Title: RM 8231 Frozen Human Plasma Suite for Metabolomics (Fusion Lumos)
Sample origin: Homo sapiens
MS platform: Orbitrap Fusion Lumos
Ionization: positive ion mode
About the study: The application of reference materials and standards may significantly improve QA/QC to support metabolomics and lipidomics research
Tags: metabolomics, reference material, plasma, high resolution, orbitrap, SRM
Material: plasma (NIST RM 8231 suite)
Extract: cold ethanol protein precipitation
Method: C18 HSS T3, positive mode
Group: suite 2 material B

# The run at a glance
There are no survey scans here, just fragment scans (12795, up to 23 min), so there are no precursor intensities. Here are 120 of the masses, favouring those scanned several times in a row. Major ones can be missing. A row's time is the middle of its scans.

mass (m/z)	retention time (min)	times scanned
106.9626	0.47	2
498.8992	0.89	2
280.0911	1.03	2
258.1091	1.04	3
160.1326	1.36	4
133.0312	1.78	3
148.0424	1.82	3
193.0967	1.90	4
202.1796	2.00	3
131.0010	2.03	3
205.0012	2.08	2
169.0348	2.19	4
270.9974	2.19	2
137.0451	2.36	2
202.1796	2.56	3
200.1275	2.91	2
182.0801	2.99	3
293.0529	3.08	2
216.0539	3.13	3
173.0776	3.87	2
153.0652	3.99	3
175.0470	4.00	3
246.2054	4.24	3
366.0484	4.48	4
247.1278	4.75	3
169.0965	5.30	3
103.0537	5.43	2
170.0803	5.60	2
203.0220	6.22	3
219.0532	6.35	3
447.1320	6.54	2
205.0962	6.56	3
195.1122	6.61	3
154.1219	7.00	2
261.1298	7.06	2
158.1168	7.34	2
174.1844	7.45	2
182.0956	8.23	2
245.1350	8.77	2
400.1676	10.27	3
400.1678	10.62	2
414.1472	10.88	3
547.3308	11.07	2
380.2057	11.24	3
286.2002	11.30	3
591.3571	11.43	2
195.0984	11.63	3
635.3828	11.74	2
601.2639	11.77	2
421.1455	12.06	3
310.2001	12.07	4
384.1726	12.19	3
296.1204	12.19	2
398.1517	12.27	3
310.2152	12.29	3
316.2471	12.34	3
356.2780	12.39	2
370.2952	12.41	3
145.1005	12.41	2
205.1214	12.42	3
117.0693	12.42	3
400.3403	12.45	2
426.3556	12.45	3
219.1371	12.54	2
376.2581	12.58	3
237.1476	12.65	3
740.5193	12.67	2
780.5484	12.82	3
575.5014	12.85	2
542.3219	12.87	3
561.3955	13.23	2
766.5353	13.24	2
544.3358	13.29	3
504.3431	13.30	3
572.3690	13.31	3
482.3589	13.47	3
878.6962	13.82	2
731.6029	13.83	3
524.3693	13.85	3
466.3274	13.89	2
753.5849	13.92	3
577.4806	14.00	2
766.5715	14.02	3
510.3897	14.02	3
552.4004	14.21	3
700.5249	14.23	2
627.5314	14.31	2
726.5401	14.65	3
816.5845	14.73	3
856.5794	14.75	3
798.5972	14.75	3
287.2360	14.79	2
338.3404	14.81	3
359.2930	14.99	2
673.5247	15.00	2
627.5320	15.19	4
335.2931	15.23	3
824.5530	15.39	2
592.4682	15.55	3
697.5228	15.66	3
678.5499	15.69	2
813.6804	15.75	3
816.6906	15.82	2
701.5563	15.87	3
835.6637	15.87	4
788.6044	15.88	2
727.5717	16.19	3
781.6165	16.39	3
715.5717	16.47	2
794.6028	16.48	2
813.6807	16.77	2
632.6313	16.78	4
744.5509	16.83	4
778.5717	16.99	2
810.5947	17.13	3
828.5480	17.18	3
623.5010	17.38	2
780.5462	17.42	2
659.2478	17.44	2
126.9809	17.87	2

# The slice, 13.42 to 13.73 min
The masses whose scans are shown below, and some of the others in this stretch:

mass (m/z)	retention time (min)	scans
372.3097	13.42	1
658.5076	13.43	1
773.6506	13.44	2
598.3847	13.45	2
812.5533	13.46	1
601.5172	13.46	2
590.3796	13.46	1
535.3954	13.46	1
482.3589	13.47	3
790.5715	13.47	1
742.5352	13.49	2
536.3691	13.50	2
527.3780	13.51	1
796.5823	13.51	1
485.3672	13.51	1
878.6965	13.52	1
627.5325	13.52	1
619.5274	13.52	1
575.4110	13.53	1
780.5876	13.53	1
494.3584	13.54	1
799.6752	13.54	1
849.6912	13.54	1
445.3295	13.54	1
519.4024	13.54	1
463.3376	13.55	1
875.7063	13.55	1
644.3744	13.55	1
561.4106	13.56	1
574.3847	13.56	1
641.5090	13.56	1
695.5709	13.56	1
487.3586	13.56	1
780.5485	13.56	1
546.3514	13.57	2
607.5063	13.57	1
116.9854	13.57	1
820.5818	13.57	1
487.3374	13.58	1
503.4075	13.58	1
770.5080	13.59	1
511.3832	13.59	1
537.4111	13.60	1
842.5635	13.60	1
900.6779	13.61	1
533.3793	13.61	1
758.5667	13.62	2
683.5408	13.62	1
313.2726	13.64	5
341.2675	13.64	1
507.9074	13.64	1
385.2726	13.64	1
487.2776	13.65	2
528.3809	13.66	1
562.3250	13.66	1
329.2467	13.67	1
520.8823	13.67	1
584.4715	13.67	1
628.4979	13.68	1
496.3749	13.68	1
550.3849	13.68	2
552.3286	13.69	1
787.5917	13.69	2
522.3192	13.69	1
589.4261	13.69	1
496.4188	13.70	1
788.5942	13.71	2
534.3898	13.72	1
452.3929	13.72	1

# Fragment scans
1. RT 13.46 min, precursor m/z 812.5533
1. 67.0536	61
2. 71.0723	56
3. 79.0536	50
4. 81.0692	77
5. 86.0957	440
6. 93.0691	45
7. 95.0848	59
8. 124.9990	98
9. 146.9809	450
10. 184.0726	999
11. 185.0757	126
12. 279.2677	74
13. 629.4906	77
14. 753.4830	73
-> Ion formula C46H80NNaO7P+; adduct and structure open. (p = 0.92).
Peak formulas, by exact mass: m/z 67.0536 C5H7+; m/z 79.0536 C6H7+; m/z 81.0692 C6H9+; m/z 86.0957 C5H12N+; m/z 93.0691 C7H9+; m/z 95.0848 C7H11+; m/z 146.9809 C2H5NaO4P+

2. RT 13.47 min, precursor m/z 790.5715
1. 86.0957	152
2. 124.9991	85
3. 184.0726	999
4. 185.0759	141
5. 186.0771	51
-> [M+H]+ of PC O-38:7, C46H80NO7P (rule-based lipid annotation).
Peak formulas, by exact mass: m/z 86.0957 C5H12N+; m/z 124.9991 C2H6O4P+; m/z 184.0726 C5H15NO4P+

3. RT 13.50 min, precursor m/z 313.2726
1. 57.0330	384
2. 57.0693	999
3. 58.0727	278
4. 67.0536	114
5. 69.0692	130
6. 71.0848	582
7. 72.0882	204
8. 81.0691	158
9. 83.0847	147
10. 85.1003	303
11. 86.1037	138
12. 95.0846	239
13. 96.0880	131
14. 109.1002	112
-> Tentatively the lipid MG 16:0 (C19H38O4, [M+H-H2O]+). (p = 0.50).
Peak formulas, by exact mass: m/z 57.0330 C3H5O+; m/z 57.0693 C4H9+; m/z 67.0536 C5H7+; m/z 69.0692 C5H9+; m/z 71.0848 C5H11+; m/z 81.0691 C6H9+; m/z 83.0847 C6H11+; m/z 85.1003 C6H13+; m/z 95.0846 C7H11+; m/z 109.1002 C8H13+

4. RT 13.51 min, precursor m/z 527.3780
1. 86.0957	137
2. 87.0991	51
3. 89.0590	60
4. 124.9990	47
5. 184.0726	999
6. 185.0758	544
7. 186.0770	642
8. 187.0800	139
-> Low-mass fragments fit 89.0590 C4H9O2+, 86.0957 C5H12N+. Ranked ion formulas (unconfirmed): C27H51N4O6+ 0.13. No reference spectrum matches.

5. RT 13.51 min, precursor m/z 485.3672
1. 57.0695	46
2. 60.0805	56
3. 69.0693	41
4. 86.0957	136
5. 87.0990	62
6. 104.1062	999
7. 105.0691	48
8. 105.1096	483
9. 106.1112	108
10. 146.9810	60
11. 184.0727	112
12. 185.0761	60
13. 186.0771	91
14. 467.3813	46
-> Low-mass fragments fit 104.1062 C5H14NO+, 86.0957 C5H12N+, 60.0805 C3H10N+. Commonly read as 104.1062 (choline), though other structures fit. No formula scored well. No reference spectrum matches.

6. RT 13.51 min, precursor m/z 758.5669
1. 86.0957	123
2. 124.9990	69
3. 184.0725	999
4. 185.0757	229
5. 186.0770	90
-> Tentatively the lipid PC 34:2 (C42H80NO8P, [M+H]+). (p = 0.53).
Peak formulas, by exact mass: m/z 86.0957 C5H12N+; m/z 124.9990 C2H6O4P+; m/z 184.0725 C5H15NO4P+

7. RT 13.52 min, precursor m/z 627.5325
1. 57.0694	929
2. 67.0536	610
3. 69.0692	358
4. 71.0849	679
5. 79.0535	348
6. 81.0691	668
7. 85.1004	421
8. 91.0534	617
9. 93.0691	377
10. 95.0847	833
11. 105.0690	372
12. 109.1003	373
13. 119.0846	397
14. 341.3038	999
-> Ion formula probably C41H71O4+. (p = 0.51).
Peak formulas, by exact mass: m/z 57.0694 C4H9+; m/z 67.0536 C5H7+; m/z 69.0692 C5H9+; m/z 71.0849 C5H11+; m/z 79.0535 C6H7+; m/z 81.0691 C6H9+; m/z 85.1004 C6H13+; m/z 91.0534 C7H7+; m/z 93.0691 C7H9+; m/z 95.0847 C7H11+; m/z 105.0690 C8H9+; m/z 109.1003 C8H13+; m/z 119.0846 C9H11+

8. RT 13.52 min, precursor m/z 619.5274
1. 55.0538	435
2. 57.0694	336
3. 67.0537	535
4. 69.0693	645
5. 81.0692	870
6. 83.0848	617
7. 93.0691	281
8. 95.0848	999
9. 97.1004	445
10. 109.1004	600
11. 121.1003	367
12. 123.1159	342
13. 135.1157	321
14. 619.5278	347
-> C39H71O5+; most likely C39H70O5 as [M+H]+. No structure assigned. (p = 0.82).
Peak formulas, by exact mass: m/z 55.0538 C4H7+; m/z 57.0694 C4H9+; m/z 67.0537 C5H7+; m/z 69.0693 C5H9+; m/z 81.0692 C6H9+; m/z 83.0848 C6H11+; m/z 93.0691 C7H9+; m/z 95.0848 C7H11+; m/z 97.1004 C7H13+; m/z 109.1004 C8H13+; m/z 121.1003 C9H13+; m/z 123.1159 C9H15+; m/z 135.1157 C10H15+; m/z 619.5278 precursor

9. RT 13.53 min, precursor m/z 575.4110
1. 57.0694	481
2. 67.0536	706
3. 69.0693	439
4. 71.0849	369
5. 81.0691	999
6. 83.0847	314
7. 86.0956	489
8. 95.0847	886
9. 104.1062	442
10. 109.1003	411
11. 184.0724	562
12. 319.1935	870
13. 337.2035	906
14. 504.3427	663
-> Low-mass fragments fit 109.1003 C8H13+, 104.1062 C5H14NO+, 95.0847 C7H11+, 86.0956 C5H12N+, 83.0847 C6H11+, 81.0691 C6H9+, 71.0849 C5H11+, 69.0693 C5H9+, 67.0536 C5H7+, 57.0694 C4H9+. Commonly read as 104.1062 (choline), though other structures fit. No formula scored well. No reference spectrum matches.

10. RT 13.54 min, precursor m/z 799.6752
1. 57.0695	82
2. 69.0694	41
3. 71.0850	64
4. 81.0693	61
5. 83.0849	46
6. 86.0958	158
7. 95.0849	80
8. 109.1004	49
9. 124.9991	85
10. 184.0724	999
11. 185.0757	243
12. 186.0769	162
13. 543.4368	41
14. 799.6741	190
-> Low-mass fragments fit 95.0849 C7H11+, 86.0958 C5H12N+, 81.0693 C6H9+, 71.0850 C5H11+, 57.0695 C4H9+. No formula scored well. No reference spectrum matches.

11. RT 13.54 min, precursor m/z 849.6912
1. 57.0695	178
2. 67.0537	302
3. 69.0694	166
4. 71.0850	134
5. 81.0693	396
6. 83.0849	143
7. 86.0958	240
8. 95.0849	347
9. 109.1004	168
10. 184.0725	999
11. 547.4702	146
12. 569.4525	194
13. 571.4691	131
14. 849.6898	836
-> Low-mass fragments fit 109.1004 C8H13+, 95.0849 C7H11+, 86.0958 C5H12N+, 83.0849 C6H11+, 81.0693 C6H9+, 71.0850 C5H11+, 69.0694 C5H9+, 67.0537 C5H7+, 57.0695 C4H9+. No formula scored well. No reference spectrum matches.

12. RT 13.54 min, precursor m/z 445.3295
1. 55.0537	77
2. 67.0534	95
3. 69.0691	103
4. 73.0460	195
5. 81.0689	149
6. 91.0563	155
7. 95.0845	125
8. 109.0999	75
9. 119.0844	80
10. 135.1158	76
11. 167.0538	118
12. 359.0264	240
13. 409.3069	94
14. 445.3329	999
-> Neutral losses: 2 H2O to 409.3069. Low-mass fragments fit 135.1158 C10H15+, 119.0844 C9H11+, 109.0999 C8H13+, 95.0845 C7H11+, 81.0689 C6H9+, 69.0691 C5H9+, 67.0534 C5H7+, 55.0537 C4H7+. No formula scored well. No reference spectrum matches.

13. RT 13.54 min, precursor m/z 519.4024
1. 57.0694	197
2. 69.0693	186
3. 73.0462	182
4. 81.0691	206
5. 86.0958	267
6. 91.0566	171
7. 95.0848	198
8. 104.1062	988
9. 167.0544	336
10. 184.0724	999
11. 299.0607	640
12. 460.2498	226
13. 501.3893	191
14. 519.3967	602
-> Reads as siloxane background ion. A better scan would help confirm this. (p = 0.93)

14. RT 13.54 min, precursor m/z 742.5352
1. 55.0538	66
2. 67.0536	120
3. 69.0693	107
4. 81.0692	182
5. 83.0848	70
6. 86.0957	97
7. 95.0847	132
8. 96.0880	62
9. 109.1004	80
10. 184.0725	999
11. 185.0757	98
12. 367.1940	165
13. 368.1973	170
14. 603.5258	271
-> Ion formula probably C41H77NO8P+.
Peak formulas, by exact mass: m/z 55.0538 C4H7+; m/z 67.0536 C5H7+; m/z 69.0693 C5H9+; m/z 81.0692 C6H9+; m/z 83.0848 C6H11+; m/z 86.0957 C5H12N+; m/z 95.0847 C7H11+; m/z 109.1004 C8H13+; m/z 184.0725 C5H15NO4P+

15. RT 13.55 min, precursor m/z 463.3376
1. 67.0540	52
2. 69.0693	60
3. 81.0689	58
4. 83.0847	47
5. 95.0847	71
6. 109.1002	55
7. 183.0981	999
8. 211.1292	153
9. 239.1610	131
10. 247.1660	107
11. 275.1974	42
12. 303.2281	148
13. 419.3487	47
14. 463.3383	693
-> Low-mass fragments fit 109.1002 C8H13+, 95.0847 C7H11+, 81.0689 C6H9+, 69.0693 C5H9+, 67.0540 C5H7+. Ranked ion formulas (unconfirmed): C26H48NaO5+ 0.08. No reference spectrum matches.

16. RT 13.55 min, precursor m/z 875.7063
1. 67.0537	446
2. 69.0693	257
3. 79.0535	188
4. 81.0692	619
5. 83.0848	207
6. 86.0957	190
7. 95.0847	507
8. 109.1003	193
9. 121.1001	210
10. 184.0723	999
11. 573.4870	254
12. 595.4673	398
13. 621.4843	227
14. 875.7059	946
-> Low-mass fragments fit 121.1001 C9H13+, 109.1003 C8H13+, 95.0847 C7H11+, 86.0957 C5H12N+, 83.0848 C6H11+, 81.0692 C6H9+, 79.0535 C6H7+, 69.0693 C5H9+, 67.0537 C5H7+. No formula scored well. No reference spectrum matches.

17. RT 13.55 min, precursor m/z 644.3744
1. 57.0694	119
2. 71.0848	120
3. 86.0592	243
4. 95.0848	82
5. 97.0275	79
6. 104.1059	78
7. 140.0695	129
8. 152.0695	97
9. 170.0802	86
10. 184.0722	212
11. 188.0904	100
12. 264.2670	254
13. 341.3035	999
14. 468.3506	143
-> Ion formula C29H59NO12P+; adduct and structure open. (p = 0.94).
Peak formulas, by exact mass: m/z 57.0694 C4H9+; m/z 71.0848 C5H11+; m/z 86.0592 C4H8NO+; m/z 95.0848 C7H11+; m/z 97.0275 C5H5O2+; m/z 104.1059 C5H14NO+; m/z 140.0695 C7H10NO2+; m/z 152.0695 C8H10NO2+; m/z 170.0802 C8H12NO3+; m/z 184.0722 C5H15NO4P+; m/z 188.0904 C8H14NO4+; m/z 264.2670 C18H34N+; m/z 341.3035 C21H41O3+; m/z 468.3506 C23H50NO8+
Candidates for C29H58NO12P [M+H]+, with the chance of each: 0.10 CCCCCCCCCCCCCCCCCC(=O)OC(CO)COP(=O)(O)OCCNCC1(O)OCC(O)C(O)C1O; 0.09 CCCCCCCCCCCCCCCCCC(=O)OCC(O)COP(=O)(O)OCCNCC1(O)OCC(O)C(O)C1O; 0.04 CCCCCCCCCCCCCCCCCC(=O)OCC(O)COP(=O)(O)OCCNC1OC(CO)C(O)C(O)C1O (in silico); 0.03 CCCCCCCCCCCCCCCCCC(=O)OC(CO)COP(=O)(O)OCCNC1OC(CO)C(O)C(O)C1O (in silico); 0.74 something else

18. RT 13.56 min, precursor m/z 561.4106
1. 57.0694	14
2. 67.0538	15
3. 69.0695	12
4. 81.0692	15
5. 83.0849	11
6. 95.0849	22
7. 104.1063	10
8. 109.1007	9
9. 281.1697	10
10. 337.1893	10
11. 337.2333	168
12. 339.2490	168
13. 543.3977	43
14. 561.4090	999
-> Neutral losses: H2O to 543.3977. Low-mass fragments fit 109.1007 C8H13+, 104.1063 C5H14NO+, 95.0849 C7H11+, 83.0849 C6H11+, 81.0692 C6H9+, 69.0695 C5H9+, 67.0538 C5H7+, 57.0694 C4H9+. No formula scored well. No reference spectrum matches.

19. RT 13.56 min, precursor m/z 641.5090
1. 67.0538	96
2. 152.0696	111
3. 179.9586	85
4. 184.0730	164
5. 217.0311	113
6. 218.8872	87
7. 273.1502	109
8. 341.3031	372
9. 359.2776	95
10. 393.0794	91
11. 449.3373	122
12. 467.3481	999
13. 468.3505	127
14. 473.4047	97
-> Appears at about the same time as scan 8, and together they fit one molecule, C39H70O5, as [M+H]+ there and [M+Na]+ here. That would make the ion C39H70NaO5+.

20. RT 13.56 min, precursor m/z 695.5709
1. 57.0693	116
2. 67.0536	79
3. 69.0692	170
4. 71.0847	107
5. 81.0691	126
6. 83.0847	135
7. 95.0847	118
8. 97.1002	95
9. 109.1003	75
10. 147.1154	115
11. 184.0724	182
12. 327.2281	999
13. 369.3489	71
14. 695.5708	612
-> Ion formula C47H76NaO2+; adduct and structure open. A better scan would help confirm this.

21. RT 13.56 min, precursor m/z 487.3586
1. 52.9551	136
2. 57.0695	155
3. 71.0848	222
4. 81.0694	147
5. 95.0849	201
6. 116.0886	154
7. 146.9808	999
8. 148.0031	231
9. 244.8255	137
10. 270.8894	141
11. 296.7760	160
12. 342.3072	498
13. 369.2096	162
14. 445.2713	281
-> Ion formula probably C25H52NaO7+. Another ion of the same compound would help confirm this. Some main peaks are unassigned, so the spectrum may be mixed.

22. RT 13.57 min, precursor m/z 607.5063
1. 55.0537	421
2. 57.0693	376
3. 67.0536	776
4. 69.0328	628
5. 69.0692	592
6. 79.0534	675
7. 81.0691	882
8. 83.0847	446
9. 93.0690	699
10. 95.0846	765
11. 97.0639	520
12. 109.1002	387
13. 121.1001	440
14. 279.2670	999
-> Ion formula probably C41H67O3+.
Peak formulas, by exact mass: m/z 55.0537 C4H7+; m/z 57.0693 C4H9+; m/z 67.0536 C5H7+; m/z 69.0328 C4H5O+; m/z 69.0692 C5H9+; m/z 79.0534 C6H7+; m/z 81.0691 C6H9+; m/z 83.0847 C6H11+; m/z 93.0690 C7H9+; m/z 95.0846 C7H11+; m/z 97.0639 C6H9O+; m/z 109.1002 C8H13+; m/z 121.1001 C9H13+; m/z 279.2670 C19H35O+

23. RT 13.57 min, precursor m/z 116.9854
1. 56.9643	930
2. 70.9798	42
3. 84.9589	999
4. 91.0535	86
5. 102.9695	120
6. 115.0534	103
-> Reads as inorganic or metal-containing ion. (p = 0.80)

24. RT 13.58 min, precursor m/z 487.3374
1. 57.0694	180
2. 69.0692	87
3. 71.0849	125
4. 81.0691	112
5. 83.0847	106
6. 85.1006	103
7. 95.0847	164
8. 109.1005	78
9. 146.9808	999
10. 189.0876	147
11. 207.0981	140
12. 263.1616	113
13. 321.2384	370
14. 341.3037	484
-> Low-mass fragments fit 109.1005 C8H13+, 95.0847 C7H11+, 85.1006 C6H13+, 83.0847 C6H11+, 81.0691 C6H9+, 71.0849 C5H11+, 69.0692 C5H9+, 57.0694 C4H9+. No formula scored well. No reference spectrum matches.

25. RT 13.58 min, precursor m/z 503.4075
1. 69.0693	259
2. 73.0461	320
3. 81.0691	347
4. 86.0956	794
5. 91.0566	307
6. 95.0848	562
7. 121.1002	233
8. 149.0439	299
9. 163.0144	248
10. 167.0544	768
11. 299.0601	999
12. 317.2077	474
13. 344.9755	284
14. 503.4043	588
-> Reads as siloxane background ion. (p = 0.95)

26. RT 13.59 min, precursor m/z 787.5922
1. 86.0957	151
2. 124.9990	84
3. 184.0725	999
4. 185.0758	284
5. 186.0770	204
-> Ion formula probably C43H84N2O8P+. Another ion of the same compound would help confirm this. (p = 0.65).
Peak formulas, by exact mass: m/z 86.0957 C5H12N+; m/z 124.9990 C2H6O4P+; m/z 184.0725 C5H15NO4P+

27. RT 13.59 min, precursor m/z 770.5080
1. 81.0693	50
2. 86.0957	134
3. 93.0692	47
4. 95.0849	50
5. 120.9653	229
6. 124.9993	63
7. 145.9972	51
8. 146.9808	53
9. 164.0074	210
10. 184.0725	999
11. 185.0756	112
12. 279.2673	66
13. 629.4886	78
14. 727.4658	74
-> Ion formula probably C43H74NNaO7P+. Another ion of the same compound would help confirm this. (p = 0.85).
Peak formulas, by exact mass: m/z 81.0693 C6H9+; m/z 86.0957 C5H12N+; m/z 93.0692 C7H9+; m/z 95.0849 C7H11+; m/z 145.9972 C2H6NNaO3P+; m/z 146.9808 C2H5NaO4P+; m/z 164.0074 C2H8NNaO4P+

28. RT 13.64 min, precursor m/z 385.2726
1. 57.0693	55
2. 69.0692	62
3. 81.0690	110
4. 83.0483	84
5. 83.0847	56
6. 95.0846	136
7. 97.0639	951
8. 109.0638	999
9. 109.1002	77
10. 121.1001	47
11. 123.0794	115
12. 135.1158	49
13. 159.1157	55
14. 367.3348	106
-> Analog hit: testosterone acetate | CC(=O)OC1CCC2C3CCC4=CC(=O)CCC4(C)C3CCC12C | [M+H]+ | delta +54.0470 | +C4H6. So [M+H]+ of C25H36O3. The formula is firmer than the structure.
Peak formulas, by exact mass: m/z 69.0692 C5H9+; m/z 81.0690 C6H9+; m/z 83.0483 C5H7O+; m/z 95.0846 C7H11+; m/z 97.0639 C6H9O+; m/z 109.0638 C7H9O+; m/z 109.1002 C8H13+; m/z 121.1001 C9H13+; m/z 123.0794 C8H11O+; m/z 135.1158 C10H15+; m/z 159.1157 C12H15+

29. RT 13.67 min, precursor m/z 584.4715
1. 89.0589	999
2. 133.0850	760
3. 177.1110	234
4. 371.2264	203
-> [M+NH4]+ of C30H62O9; a weak lead is CCCCCCCCCCCCCCOCCOCCOCCOCCOCCOCCOCCOCCO or something close to it. (p = 0.60).
Peak formulas, by exact mass: m/z 89.0589 C4H9O2+; m/z 133.0850 C6H13O3+; m/z 177.1110 C8H17O4+

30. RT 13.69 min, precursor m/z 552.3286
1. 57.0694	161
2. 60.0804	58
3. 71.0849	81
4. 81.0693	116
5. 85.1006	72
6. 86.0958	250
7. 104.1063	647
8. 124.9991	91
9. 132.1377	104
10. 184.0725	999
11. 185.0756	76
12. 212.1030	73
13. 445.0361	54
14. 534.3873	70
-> Tentatively the lipid LPC 18:2;O2 (C26H50NO9P, [M+H]+). (p = 0.88).
Peak formulas, by exact mass: m/z 57.0694 C4H9+; m/z 60.0804 C3H10N+; m/z 71.0849 C5H11+; m/z 81.0693 C6H9+; m/z 85.1006 C6H13+; m/z 86.0958 C5H12N+; m/z 104.1063 C5H14NO+; m/z 124.9991 C2H6O4P+; m/z 132.1377 C7H18NO+; m/z 184.0725 C5H15NO4P+; m/z 212.1030 C7H19NO4P+

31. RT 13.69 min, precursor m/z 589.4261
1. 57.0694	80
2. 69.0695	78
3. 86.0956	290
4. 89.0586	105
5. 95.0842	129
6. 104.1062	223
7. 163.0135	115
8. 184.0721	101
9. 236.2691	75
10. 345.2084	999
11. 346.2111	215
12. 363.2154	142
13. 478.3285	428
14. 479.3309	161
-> Elutes with scan 29, and the two masses fit one molecule, C30H62O9, as [M+NH4]+ there and [M+Na]+ here. From this scan alone: Low-mass fragments fit 104.1062 C5H14NO+, 89.0586 C4H9O2+, 86.0956 C5H12N+, 69.0695 C5H9+, 57.0694 C4H9+. Commonly read as 104.1062 (choline), though other structures fit. No formula scored well. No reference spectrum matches.

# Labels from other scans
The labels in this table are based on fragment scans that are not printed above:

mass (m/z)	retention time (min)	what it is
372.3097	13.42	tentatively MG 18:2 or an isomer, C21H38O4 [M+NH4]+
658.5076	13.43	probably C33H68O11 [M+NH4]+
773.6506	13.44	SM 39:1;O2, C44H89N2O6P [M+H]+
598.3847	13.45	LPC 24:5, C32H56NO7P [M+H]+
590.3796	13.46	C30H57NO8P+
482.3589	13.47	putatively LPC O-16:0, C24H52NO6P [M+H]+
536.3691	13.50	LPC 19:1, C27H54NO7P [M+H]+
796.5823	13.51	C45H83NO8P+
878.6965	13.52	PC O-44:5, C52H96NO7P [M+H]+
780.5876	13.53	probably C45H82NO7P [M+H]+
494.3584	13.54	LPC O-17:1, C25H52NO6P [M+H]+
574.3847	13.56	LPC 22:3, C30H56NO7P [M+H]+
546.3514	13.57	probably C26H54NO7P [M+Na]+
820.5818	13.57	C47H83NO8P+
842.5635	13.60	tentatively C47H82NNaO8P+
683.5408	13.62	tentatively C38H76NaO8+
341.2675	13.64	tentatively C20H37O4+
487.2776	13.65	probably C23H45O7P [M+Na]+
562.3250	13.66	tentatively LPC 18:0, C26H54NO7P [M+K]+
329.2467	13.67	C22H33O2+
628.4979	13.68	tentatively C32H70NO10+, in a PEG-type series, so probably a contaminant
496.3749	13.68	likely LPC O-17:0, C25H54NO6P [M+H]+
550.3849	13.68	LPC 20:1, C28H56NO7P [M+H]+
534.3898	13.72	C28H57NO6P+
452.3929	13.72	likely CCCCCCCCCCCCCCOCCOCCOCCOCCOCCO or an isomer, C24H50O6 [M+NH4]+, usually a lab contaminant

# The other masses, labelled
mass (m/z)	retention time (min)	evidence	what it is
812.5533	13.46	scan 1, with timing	probably [M+Na]+ of the molecule that gives 790.5715 (PC O-38:7)
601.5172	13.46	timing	probably [M+H-H2O]+ of the molecule that gives 619.5274 (C39H70O5)
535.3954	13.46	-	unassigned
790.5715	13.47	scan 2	PC O-38:7, C46H80NO7P [M+H]+
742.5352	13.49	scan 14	tentatively C41H77NO8P+
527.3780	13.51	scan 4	unassigned
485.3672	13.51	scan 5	unassigned
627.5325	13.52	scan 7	tentatively C41H71O4+
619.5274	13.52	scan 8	probably C39H70O5 [M+H]+
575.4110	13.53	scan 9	unassigned
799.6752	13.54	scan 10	unassigned
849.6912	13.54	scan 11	unassigned
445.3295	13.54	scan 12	unassigned
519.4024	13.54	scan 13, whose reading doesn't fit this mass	unassigned
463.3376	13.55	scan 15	unassigned
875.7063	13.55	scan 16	unassigned
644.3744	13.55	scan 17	C29H59NO12P+
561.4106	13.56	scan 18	unassigned
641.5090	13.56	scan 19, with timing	probably [M+Na]+ of the molecule that gives 619.5274 (C39H70O5)
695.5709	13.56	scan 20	probably C47H76NaO2+
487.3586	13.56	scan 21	tentatively C25H52NaO7+ (the spectrum may be mixed)
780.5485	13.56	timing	probably [M+Na]+ of the molecule that gives 758.5667 (tentatively PC 34:2)
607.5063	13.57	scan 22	tentatively C41H67O3+
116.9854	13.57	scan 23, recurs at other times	probably an inorganic or metal-containing ion (perhaps background, or a peak's tail)
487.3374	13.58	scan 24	unassigned
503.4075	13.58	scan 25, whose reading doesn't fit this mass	unassigned
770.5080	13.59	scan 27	tentatively C43H74NNaO7P+
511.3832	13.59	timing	probably [M+NH4]+ of the molecule that gives 494.3584 (LPC O-17:1)
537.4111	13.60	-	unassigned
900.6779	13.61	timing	probably [M+Na]+ of the molecule that gives 878.6965 (PC O-44:5)
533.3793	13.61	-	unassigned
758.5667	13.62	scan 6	tentatively PC 34:2, C42H80NO8P [M+H]+
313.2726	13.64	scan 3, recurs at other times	tentatively MG 16:0, C19H38O4 [M+H-H2O]+ (perhaps background, or a peak's tail)
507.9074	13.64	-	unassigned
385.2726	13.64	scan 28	probably C25H36O3 [M+H]+
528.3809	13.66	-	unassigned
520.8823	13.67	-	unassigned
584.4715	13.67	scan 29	tentatively CCCCCCCCCCCCCCOCCOCCOCCOCCOCCOCCOCCOCCO or an isomer, C30H62O9 [M+NH4]+, usually a lab contaminant
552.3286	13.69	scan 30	tentatively LPC 18:2;O2, C26H50NO9P [M+H]+
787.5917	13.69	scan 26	tentatively C43H84N2O8P+
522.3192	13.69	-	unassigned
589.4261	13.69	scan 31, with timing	probably [M+Na]+ of the molecule that gives 584.4715 (tentatively CCCCCCCCCCCCCCOCCOCCOCCOCCOCCOCCOCCOCCO or an isomer), usually a lab contaminant
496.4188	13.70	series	probably a PEG-type polymer or detergent, in a series 44.026 Da apart in neutral mass
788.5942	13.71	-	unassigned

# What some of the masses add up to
- At 13.47 min, 2 masses probably come from one molecule, PC O-38:7 (C46H80NO7P): 790.5715 [M+H]+ and 812.5533 [M+Na]+.
- At 13.52 min, 2 masses probably come from one molecule, PC O-44:5 (C52H96NO7P): 878.6965 [M+H]+ and 900.6779 [M+Na]+.
- At 13.52 min, 3 masses probably come from one molecule, C39H70O5: 619.5274 [M+H]+, 641.5090 [M+Na]+ and 601.5172 [M+H-H2O]+.
- At 13.54 min, 2 masses probably come from one molecule, LPC O-17:1 (C25H52NO6P): 494.3584 [M+H]+ and 511.3832 [M+NH4]+.
- At 13.62 min, 2 masses probably come from one molecule, tentatively PC 34:2 (C42H80NO8P): 758.5667 [M+H]+ and 780.5485 [M+Na]+.
- At 13.67 min, 2 masses probably come from one molecule, tentatively CCCCCCCCCCCCCCOCCOCCOCCOCCOCCOCCOCCOCCO or an isomer (C30H62O9), usually a lab contaminant: 584.4715 [M+NH4]+ and 589.4261 [M+Na]+.